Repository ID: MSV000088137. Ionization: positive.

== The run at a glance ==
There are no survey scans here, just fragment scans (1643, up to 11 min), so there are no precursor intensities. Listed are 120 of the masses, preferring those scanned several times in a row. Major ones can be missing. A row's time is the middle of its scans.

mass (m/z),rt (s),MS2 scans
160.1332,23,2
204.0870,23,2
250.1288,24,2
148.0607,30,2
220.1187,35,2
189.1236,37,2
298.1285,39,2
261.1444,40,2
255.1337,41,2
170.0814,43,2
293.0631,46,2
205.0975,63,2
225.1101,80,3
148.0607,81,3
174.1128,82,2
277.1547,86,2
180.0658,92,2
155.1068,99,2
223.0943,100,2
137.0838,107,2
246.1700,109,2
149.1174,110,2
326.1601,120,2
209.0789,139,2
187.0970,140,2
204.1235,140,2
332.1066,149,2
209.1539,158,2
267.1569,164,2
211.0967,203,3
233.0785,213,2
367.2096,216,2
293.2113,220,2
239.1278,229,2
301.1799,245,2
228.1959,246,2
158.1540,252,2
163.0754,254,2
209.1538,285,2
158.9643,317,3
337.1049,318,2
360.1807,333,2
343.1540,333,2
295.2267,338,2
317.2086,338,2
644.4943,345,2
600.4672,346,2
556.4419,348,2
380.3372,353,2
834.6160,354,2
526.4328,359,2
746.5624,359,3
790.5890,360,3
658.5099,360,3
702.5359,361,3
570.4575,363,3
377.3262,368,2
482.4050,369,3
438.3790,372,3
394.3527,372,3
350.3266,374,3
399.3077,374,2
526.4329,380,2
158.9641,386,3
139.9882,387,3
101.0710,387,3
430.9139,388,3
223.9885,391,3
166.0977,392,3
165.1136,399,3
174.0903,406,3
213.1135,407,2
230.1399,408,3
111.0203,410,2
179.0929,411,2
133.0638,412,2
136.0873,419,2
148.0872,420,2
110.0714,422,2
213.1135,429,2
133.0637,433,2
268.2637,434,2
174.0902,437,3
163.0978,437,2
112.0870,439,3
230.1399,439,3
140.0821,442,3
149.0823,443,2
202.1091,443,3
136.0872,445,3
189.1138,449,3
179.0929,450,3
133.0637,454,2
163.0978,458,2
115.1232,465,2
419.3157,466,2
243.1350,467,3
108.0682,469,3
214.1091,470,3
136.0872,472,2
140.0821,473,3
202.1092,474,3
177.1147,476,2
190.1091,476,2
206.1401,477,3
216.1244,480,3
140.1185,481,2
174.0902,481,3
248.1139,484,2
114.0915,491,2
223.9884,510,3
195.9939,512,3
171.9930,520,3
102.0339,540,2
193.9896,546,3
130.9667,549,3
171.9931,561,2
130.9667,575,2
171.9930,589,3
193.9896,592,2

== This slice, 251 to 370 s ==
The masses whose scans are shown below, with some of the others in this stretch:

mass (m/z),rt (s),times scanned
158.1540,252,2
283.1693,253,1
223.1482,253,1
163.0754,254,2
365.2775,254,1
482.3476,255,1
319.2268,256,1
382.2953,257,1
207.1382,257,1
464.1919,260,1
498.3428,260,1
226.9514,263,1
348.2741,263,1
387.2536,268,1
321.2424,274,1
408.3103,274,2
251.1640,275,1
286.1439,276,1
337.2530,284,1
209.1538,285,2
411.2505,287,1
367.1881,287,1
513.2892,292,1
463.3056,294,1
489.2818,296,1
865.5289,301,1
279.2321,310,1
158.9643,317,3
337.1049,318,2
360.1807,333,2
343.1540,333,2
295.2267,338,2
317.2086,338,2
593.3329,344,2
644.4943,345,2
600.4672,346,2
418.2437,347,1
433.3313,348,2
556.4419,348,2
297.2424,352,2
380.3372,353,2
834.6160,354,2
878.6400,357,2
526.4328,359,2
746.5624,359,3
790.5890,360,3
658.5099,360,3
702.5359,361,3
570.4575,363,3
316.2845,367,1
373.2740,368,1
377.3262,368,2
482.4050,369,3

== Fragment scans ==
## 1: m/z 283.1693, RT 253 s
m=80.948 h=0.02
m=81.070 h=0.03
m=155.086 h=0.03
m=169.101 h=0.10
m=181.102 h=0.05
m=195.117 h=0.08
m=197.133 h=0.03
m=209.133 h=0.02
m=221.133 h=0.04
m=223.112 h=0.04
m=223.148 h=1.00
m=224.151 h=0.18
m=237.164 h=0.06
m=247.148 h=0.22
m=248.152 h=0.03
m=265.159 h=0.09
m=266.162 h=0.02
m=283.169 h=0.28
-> Ion formula C19H23O2+; adduct and structure open. Confidence 1.00.
Peak assignments:
  m/z 169.101 C13H13+
  m/z 181.102 C14H13+
  m/z 195.117 C15H15+ (loss of C4H8O2)
  m/z 223.112 C16H15O+ (loss of C3H8O)
  m/z 223.148 C17H19+ (loss of C2H4O2)
  m/z 237.164 C18H21+ (loss of CH2O2)
  m/z 247.148 C19H19+ (loss of 2 H2O)
  m/z 265.159 C19H21O+ (loss of H2O)
  m/z 283.169 precursor

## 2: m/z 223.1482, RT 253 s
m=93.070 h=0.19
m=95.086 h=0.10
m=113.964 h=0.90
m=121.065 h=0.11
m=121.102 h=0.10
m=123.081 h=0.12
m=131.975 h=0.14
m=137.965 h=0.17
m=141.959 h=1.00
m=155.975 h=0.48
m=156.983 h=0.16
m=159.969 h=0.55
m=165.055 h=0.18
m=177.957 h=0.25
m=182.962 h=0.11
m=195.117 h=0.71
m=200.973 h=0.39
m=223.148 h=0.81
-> Precursor loses C2H4 to 195.117. By mass alone: 93.070 C7H9+. No confident formula. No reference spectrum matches.

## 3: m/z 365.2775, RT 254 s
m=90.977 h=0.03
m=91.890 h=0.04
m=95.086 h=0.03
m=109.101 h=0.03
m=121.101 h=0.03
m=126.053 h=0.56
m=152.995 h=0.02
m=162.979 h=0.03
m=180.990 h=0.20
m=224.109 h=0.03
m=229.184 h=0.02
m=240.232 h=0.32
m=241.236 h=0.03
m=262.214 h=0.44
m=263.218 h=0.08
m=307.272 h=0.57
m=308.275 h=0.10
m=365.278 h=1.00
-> Lauramidopropyl betaine, CCCCCCCCCCCC(=O)NCCC[N+](C)(C)CC(=O)[O-] or a close isomer (C19H38N2O3, [M+Na]+). Confidence 0.91. Likely class: Carboxylic acids and derivatives.
Peak assignments:
  m/z 95.086 C7H11+
  m/z 109.101 C8H13+
  m/z 121.101 C9H13+
  m/z 126.053 C4H9NNaO2+
  m/z 240.232 C15H30NO+
  m/z 262.214 C15H29NNaO+
  m/z 307.272 C17H36N2NaO+ (loss of C2H2O2)
  m/z 365.278 precursor

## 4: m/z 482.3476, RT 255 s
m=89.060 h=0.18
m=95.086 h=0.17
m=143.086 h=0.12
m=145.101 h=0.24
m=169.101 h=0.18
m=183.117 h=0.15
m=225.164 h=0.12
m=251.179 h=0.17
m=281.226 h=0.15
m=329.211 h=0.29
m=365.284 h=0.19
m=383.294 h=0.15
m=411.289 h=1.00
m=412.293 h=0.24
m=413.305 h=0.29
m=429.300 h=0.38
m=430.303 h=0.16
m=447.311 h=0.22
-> C27H48NO6+; most likely C27H44O6 as [M+NH4]+. No structure assigned. Confidence 0.97. Likely class: Steroids and steroid derivatives.
Peak assignments:
  m/z 95.086 C7H11+
  m/z 143.086 C11H11+
  m/z 145.101 C11H13+
  m/z 169.101 C13H13+
  m/z 183.117 C14H15+
  m/z 225.164 C17H21+
  m/z 251.179 C19H23+
  m/z 365.284 C26H37O+
  m/z 383.294 C26H39O2+
  m/z 411.289 C27H39O3+
  m/z 429.300 C27H41O4+ (loss of 2 H2O + NH3)
  m/z 447.311 C27H43O5+ (loss of H2O + NH3)

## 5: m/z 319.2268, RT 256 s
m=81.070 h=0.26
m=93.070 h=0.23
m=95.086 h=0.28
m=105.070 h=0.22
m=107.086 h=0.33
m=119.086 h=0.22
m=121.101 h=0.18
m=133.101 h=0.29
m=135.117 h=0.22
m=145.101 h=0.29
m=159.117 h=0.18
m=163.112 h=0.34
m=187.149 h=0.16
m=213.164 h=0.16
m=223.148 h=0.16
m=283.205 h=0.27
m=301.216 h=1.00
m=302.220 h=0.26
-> Ion formula C20H31O3+; adduct and structure open. Confidence 1.00.
Peak assignments:
  m/z 81.070 C6H9+
  m/z 93.070 C7H9+
  m/z 95.086 C7H11+
  m/z 105.070 C8H9+
  m/z 107.086 C8H11+
  m/z 119.086 C9H11+
  m/z 121.101 C9H13+
  m/z 133.101 C10H13+
  m/z 135.117 C10H15+
  m/z 145.101 C11H13+
  m/z 159.117 C12H15+
  m/z 163.112 C11H15O+
  m/z 187.149 C14H19+
  m/z 213.164 C16H21+
  m/z 223.148 C17H19+
  m/z 283.205 C20H27O+ (loss of 2 H2O)
  m/z 301.216 C20H29O2+ (loss of H2O)

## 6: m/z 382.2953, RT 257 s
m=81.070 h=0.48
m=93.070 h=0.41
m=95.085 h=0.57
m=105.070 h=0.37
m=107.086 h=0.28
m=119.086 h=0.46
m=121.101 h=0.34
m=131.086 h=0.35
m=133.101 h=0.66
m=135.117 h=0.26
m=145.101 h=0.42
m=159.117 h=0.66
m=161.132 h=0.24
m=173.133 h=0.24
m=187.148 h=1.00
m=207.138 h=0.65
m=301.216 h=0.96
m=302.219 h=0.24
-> Tentative composition C22H40NO4+. Confidence 0.80.
Peak assignments:
  m/z 81.070 C6H9+
  m/z 93.070 C7H9+
  m/z 95.085 C7H11+
  m/z 105.070 C8H9+
  m/z 107.086 C8H11+
  m/z 119.086 C9H11+
  m/z 121.101 C9H13+
  m/z 131.086 C10H11+
  m/z 133.101 C10H13+
  m/z 135.117 C10H15+
  m/z 145.101 C11H13+
  m/z 159.117 C12H15+
  m/z 161.132 C12H17+
  m/z 173.133 C13H17+
  m/z 187.148 C14H19+
  m/z 207.138 C13H19O2+
  m/z 301.216 C20H29O2+

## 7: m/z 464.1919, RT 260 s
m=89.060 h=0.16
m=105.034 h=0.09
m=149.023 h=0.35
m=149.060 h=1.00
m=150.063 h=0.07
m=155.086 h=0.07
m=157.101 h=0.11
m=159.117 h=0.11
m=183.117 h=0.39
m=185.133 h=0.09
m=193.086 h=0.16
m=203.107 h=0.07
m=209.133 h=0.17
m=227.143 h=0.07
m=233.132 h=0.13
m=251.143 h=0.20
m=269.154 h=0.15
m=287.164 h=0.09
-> C23H30NO9+; most likely C23H26O9 as [M+NH4]+. No structure assigned. Confidence 0.92. Likely class: Benzene and substituted derivatives. A better scan would help confirm this.
Peak assignments:
  m/z 89.060 C4H9O2+
  m/z 105.034 C7H5O+
  m/z 149.023 C8H5O3+
  m/z 149.060 C9H9O2+
  m/z 155.086 C12H11+
  m/z 157.101 C12H13+
  m/z 159.117 C12H15+
  m/z 183.117 C14H15+
  m/z 185.133 C14H17+
  m/z 193.086 C11H13O3+
  m/z 203.107 C13H15O2+
  m/z 209.133 C16H17+
  m/z 227.143 C16H19O+
  m/z 233.132 C18H17+
  m/z 251.143 C18H19O+
  m/z 269.154 C18H21O2+
  m/z 287.164 C18H23O3+
Chance of each structure for C23H26O9 [M+NH4]+:
  O=C(OCCOCCOC(=O)c1ccccc1C(=O)OCCOCCO)c1ccccc1 (in silico), p=0.20
  other, p=0.80

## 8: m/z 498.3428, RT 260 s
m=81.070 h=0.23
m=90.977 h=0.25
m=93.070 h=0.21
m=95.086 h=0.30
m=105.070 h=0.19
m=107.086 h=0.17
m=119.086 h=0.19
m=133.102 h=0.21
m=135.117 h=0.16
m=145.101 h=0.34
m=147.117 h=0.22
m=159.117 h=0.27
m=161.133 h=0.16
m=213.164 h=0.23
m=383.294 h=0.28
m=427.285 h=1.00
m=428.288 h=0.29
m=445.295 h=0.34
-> C27H48NO7+; most likely C27H44O7 as [M+NH4]+. No structure assigned. Confidence 0.95. Likely class: Steroids and steroid derivatives.
Peak assignments:
  m/z 81.070 C6H9+
  m/z 93.070 C7H9+
  m/z 95.086 C7H11+
  m/z 105.070 C8H9+
  m/z 107.086 C8H11+
  m/z 119.086 C9H11+
  m/z 133.102 C10H13+
  m/z 135.117 C10H15+
  m/z 145.101 C11H13+
  m/z 147.117 C11H15+
  m/z 159.117 C12H15+
  m/z 161.133 C12H17+
  m/z 213.164 C16H21+
  m/z 383.294 C26H39O2+
  m/z 427.285 C27H39O4+
  m/z 445.295 C27H41O5+ (loss of 2 H2O + NH3)
Chance of each structure for C27H44O7 [M+NH4]+:
  CC(CCCC(C(=O)O)C(=O)O)C1CCC2C3C(O)CC4CC(O)CCC4(C)C3CC(O)C12C (in silico), p=0.13
  other, p=0.87

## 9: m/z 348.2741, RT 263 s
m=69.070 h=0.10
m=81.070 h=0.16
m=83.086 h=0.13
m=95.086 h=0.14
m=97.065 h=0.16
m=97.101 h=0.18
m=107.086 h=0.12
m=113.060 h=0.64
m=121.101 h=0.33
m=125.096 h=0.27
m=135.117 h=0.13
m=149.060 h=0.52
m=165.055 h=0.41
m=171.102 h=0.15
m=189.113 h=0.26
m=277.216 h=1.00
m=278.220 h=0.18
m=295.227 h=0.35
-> C18H38NO5+; most likely C18H34O5 as [M+NH4]+. No structure assigned. Confidence 0.94.
Peak assignments:
  m/z 69.070 C5H9+
  m/z 81.070 C6H9+
  m/z 83.086 C6H11+
  m/z 95.086 C7H11+
  m/z 97.065 C6H9O+
  m/z 97.101 C7H13+
  m/z 107.086 C8H11+
  m/z 113.060 C6H9O2+
  m/z 121.101 C9H13+
  m/z 125.096 C8H13O+
  m/z 135.117 C10H15+
  m/z 149.060 C9H9O2+
  m/z 171.102 C9H15O3+
  m/z 189.113 C9H17O4+
  m/z 277.216 C18H29O2+
  m/z 295.227 C18H31O3+ (loss of 2 H2O + NH3)

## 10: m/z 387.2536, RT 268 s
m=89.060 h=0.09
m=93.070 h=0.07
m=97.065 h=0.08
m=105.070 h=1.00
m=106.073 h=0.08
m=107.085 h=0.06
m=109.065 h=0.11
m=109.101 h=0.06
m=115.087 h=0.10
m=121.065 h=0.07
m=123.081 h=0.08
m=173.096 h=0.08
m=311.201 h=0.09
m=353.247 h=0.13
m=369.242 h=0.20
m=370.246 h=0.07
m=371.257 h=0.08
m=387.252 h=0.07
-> Ion formula C24H35O4+; adduct and structure open. Confidence 1.00.
Peak assignments:
  m/z 93.070 C7H9+
  m/z 97.065 C6H9O+
  m/z 105.070 C8H9+
  m/z 107.085 C8H11+
  m/z 109.065 C7H9O+
  m/z 109.101 C8H13+
  m/z 121.065 C8H9O+
  m/z 123.081 C8H11O+
  m/z 173.096 C12H13O+
  m/z 311.201 C21H27O2+ (loss of C3H8O2)
  m/z 369.242 C24H33O3+ (loss of H2O)
  m/z 387.252 precursor

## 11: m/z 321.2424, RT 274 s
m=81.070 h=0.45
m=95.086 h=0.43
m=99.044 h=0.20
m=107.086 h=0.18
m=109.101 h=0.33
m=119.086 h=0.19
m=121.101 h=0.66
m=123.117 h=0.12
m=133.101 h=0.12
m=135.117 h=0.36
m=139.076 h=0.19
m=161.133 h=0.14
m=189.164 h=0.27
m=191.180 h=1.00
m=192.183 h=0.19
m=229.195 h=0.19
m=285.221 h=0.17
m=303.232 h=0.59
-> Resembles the [M+H]+ spectrum of Sclareolide (CC1(C)CCCC2(C)C1CCC1(C)OC(=O)CC12, m/z 251.2006); the precursor differs by +C4H6O. 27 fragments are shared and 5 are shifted. Formula C20H32O3, [M+H]+. The link is tentative.
Peak assignments:
  m/z 81.070 C6H9+
  m/z 95.086 C7H11+
  m/z 107.086 C8H11+
  m/z 109.101 C8H13+
  m/z 119.086 C9H11+
  m/z 121.101 C9H13+
  m/z 123.117 C9H15+
  m/z 133.101 C10H13+
  m/z 135.117 C10H15+
  m/z 139.076 C8H11O2+
  m/z 161.133 C12H17+
  m/z 189.164 C14H21+
  m/z 191.180 C14H23+
  m/z 285.221 C20H29O+ (loss of 2 H2O)
  m/z 303.232 C20H31O2+ (loss of H2O)

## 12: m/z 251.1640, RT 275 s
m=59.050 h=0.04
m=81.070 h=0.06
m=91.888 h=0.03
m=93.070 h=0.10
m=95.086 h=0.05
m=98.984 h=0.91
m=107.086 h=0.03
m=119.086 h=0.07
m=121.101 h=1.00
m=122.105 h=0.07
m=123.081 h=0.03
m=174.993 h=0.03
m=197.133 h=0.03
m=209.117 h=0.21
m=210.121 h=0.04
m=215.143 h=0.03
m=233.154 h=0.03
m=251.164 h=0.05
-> C15H23O3+; most likely C15H22O3 as [M+H]+. No structure assigned. Confidence 0.89.
Peak assignments:
  m/z 81.070 C6H9+
  m/z 93.070 C7H9+
  m/z 95.086 C7H11+
  m/z 119.086 C9H11+
  m/z 121.101 C9H13+
  m/z 209.117 C12H17O3+ (loss of C3H6)
  m/z 251.164 precursor

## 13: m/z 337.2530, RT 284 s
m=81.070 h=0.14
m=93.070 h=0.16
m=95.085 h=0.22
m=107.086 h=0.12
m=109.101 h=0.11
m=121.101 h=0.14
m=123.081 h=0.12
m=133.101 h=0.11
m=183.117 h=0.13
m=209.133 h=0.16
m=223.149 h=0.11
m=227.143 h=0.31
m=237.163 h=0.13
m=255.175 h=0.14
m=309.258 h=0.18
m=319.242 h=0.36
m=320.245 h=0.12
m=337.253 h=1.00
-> Tentative composition C24H33O+. Confidence 0.55.
Peak assignments:
  m/z 81.070 C6H9+
  m/z 93.070 C7H9+
  m/z 95.085 C7H11+
  m/z 107.086 C8H11+
  m/z 109.101 C8H13+
  m/z 121.101 C9H13+
  m/z 123.081 C8H11O+
  m/z 133.101 C10H13+
  m/z 183.117 C14H15+
  m/z 209.133 C16H17+
  m/z 223.149 C17H19+
  m/z 227.143 C16H19O+
  m/z 237.163 C18H21+
  m/z 255.175 C18H23O+ (loss of C6H10)
  m/z 309.258 C23H33+ (loss of CO)
  m/z 319.242 C24H31+ (loss of H2O)
  m/z 337.253 precursor

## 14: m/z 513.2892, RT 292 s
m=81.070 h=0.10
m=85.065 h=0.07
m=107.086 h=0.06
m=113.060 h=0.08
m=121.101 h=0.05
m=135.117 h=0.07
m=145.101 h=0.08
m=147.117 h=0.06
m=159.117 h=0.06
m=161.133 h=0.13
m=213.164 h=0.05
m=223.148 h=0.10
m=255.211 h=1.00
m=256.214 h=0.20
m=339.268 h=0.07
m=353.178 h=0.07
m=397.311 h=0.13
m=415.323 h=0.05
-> By mass alone: 161.133 C12H17+, 159.117 C12H15+, 147.117 C11H15+, 145.101 C11H13+, 135.117 C10H15+, 121.101 C9H13+, 113.060 C6H9O2+, 107.086 C8H11+, 85.065 C5H9O+, 81.070 C6H9+. Formula candidates: C28H41N4O3S+ 0.09. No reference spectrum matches.

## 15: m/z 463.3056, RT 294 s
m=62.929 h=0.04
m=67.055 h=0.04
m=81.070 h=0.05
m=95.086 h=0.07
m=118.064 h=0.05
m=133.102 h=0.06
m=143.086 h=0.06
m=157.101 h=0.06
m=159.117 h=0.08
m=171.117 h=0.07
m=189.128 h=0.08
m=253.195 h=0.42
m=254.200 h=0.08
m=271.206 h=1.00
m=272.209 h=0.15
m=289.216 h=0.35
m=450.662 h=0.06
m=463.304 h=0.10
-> C27H43O6+; most likely C27H42O6 as [M+H]+. No structure assigned. Confidence 0.82.
Peak assignments:
  m/z 67.055 C5H7+
  m/z 81.070 C6H9+
  m/z 95.086 C7H11+
  m/z 133.102 C10H13+
  m/z 143.086 C11H11+
  m/z 157.101 C12H13+
  m/z 159.117 C12H15+
  m/z 171.117 C13H15+
  m/z 189.128 C13H17O+
  m/z 253.195 C19H25+
  m/z 271.206 C19H27O+
  m/z 289.216 C19H29O2+
  m/z 463.304 precursor

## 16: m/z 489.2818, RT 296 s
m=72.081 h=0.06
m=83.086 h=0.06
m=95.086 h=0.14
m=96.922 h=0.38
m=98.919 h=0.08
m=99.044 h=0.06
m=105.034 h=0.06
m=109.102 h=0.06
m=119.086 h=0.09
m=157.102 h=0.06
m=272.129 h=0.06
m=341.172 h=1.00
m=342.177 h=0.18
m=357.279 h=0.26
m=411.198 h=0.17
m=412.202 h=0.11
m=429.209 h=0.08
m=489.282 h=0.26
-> By mass alone: 157.102 C12H13+, 119.086 C9H11+, 109.102 C8H13+, 99.044 C5H7O2+, 95.086 C7H11+, 83.086 C6H11+, 72.081 C4H10N+. No confident formula. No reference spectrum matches.

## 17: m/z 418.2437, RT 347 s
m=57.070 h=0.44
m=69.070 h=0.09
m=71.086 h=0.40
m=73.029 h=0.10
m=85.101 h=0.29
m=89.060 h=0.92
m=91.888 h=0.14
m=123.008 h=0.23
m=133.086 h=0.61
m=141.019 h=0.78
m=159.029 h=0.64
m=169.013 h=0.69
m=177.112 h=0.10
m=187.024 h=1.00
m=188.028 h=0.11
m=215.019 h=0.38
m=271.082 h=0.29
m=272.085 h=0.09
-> C20H36NO8+; most likely C20H32O8 as [M+NH4]+. No structure assigned. Confidence 0.87.
Peak assignments:
  m/z 57.070 C4H9+
  m/z 69.070 C5H9+
  m/z 71.086 C5H11+
  m/z 73.029 C3H5O2+
  m/z 85.101 C6H13+
  m/z 89.060 C4H9O2+
  m/z 133.086 C6H13O3+
  m/z 141.019 C6H5O4+
  m/z 159.029 C6H7O5+
  m/z 169.013 C7H5O5+
  m/z 177.112 C8H17O4+
  m/z 187.024 C7H7O6+
  m/z 215.019 C8H7O7+

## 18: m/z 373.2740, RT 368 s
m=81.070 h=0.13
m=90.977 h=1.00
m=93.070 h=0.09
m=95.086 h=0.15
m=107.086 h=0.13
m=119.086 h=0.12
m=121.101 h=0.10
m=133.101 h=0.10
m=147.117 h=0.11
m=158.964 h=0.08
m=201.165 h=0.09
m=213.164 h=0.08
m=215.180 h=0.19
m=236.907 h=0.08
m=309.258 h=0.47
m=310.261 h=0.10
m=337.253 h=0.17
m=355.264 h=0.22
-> Ion formula C24H37O3+; adduct and structure open. Confidence 0.99. Likely class: Steroids and steroid derivatives.
Peak assignments:
  m/z 81.070 C6H9+
  m/z 93.070 C7H9+
  m/z 95.086 C7H11+
  m/z 107.086 C8H11+
  m/z 119.086 C9H11+
  m/z 121.101 C9H13+
  m/z 133.101 C10H13+
  m/z 147.117 C11H15+
  m/z 201.165 C15H21+
  m/z 213.164 C16H21+
  m/z 215.180 C16H23+
  m/z 309.258 C23H33+ (loss of CH2O2 + H2O)
  m/z 337.253 C24H33O+ (loss of 2 H2O)
  m/z 355.264 C24H35O2+ (loss of H2O)
Chance of each structure for C24H36O3 [M+H]+:
  CC(CCC(=O)O)C1CCC2C3=CCC4CCCCC4(C)C3CC(=O)C21C (in silico), p=0.10
  other, p=0.90

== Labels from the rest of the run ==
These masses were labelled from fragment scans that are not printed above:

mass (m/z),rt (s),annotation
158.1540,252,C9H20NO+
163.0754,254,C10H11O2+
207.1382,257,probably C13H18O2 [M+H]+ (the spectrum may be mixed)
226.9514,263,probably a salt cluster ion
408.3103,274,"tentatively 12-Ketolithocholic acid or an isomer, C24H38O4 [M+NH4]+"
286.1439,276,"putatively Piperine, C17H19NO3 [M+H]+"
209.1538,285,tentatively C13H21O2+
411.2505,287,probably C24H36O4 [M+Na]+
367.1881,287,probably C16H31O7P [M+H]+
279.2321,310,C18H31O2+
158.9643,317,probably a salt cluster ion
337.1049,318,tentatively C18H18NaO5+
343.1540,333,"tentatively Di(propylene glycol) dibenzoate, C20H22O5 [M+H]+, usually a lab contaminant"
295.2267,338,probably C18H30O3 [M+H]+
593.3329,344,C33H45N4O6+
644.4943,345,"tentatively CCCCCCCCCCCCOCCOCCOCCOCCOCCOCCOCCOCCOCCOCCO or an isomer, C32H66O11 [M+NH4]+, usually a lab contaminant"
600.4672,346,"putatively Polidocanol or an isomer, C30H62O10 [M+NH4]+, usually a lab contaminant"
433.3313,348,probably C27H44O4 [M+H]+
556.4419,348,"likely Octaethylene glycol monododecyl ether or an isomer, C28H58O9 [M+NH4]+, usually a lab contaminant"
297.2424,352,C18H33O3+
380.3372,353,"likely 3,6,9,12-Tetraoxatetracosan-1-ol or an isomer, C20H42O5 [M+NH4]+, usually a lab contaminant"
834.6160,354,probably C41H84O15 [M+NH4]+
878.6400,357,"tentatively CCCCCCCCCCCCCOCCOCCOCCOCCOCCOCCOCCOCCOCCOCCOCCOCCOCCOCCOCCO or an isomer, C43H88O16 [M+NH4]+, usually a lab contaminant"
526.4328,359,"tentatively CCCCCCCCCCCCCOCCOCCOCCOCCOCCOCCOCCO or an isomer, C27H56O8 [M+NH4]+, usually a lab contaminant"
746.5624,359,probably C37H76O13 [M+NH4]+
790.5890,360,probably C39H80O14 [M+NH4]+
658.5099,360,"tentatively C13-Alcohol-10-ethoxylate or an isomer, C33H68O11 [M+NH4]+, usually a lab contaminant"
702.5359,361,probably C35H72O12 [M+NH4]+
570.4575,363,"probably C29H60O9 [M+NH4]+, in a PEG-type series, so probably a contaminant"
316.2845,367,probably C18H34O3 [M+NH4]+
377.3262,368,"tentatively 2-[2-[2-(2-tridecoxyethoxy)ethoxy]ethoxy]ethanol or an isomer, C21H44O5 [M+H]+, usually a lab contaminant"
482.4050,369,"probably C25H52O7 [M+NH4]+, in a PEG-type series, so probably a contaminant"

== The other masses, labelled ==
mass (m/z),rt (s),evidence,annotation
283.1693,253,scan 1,C19H23O2+
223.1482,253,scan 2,unlabelled
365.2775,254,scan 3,"Lauramidopropyl betaine or an isomer, C19H38N2O3 [M+Na]+, usually a lab contaminant"
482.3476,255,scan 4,probably C27H44O6 [M+NH4]+
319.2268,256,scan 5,C20H31O3+
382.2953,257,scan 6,tentatively C22H40NO4+
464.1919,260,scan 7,probably C23H26O9 [M+NH4]+
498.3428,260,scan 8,probably C27H44O7 [M+NH4]+
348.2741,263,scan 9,probably C18H34O5 [M+NH4]+
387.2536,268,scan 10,C24H35O4+
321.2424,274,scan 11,probably C20H32O3 [M+H]+
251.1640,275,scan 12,probably C15H22O3 [M+H]+
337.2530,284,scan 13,tentatively C24H33O+
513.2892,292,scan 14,unlabelled
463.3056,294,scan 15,probably C27H42O6 [M+H]+
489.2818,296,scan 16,unlabelled
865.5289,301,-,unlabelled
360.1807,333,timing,"probably [M+NH4]+ of the molecule that gives 343.1540 (tentatively Di(propylene glycol) dibenzoate), usually a lab contaminant"
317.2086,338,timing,probably [M+Na]+ of the molecule that gives 295.2267 (C18H30O3)
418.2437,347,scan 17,probably C20H32O8 [M+NH4]+
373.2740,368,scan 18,C24H37O3+

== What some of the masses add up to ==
- At 333 s, 2 masses probably come from one molecule, tentatively Di(propylene glycol) dibenzoate (C20H22O5), usually a lab contaminant: 343.1540 [M+H]+ and 360.1807 [M+NH4]+.
- At 338 s, 2 masses probably come from one molecule, C18H30O3: 295.2267 [M+H]+ and 317.2086 [M+Na]+.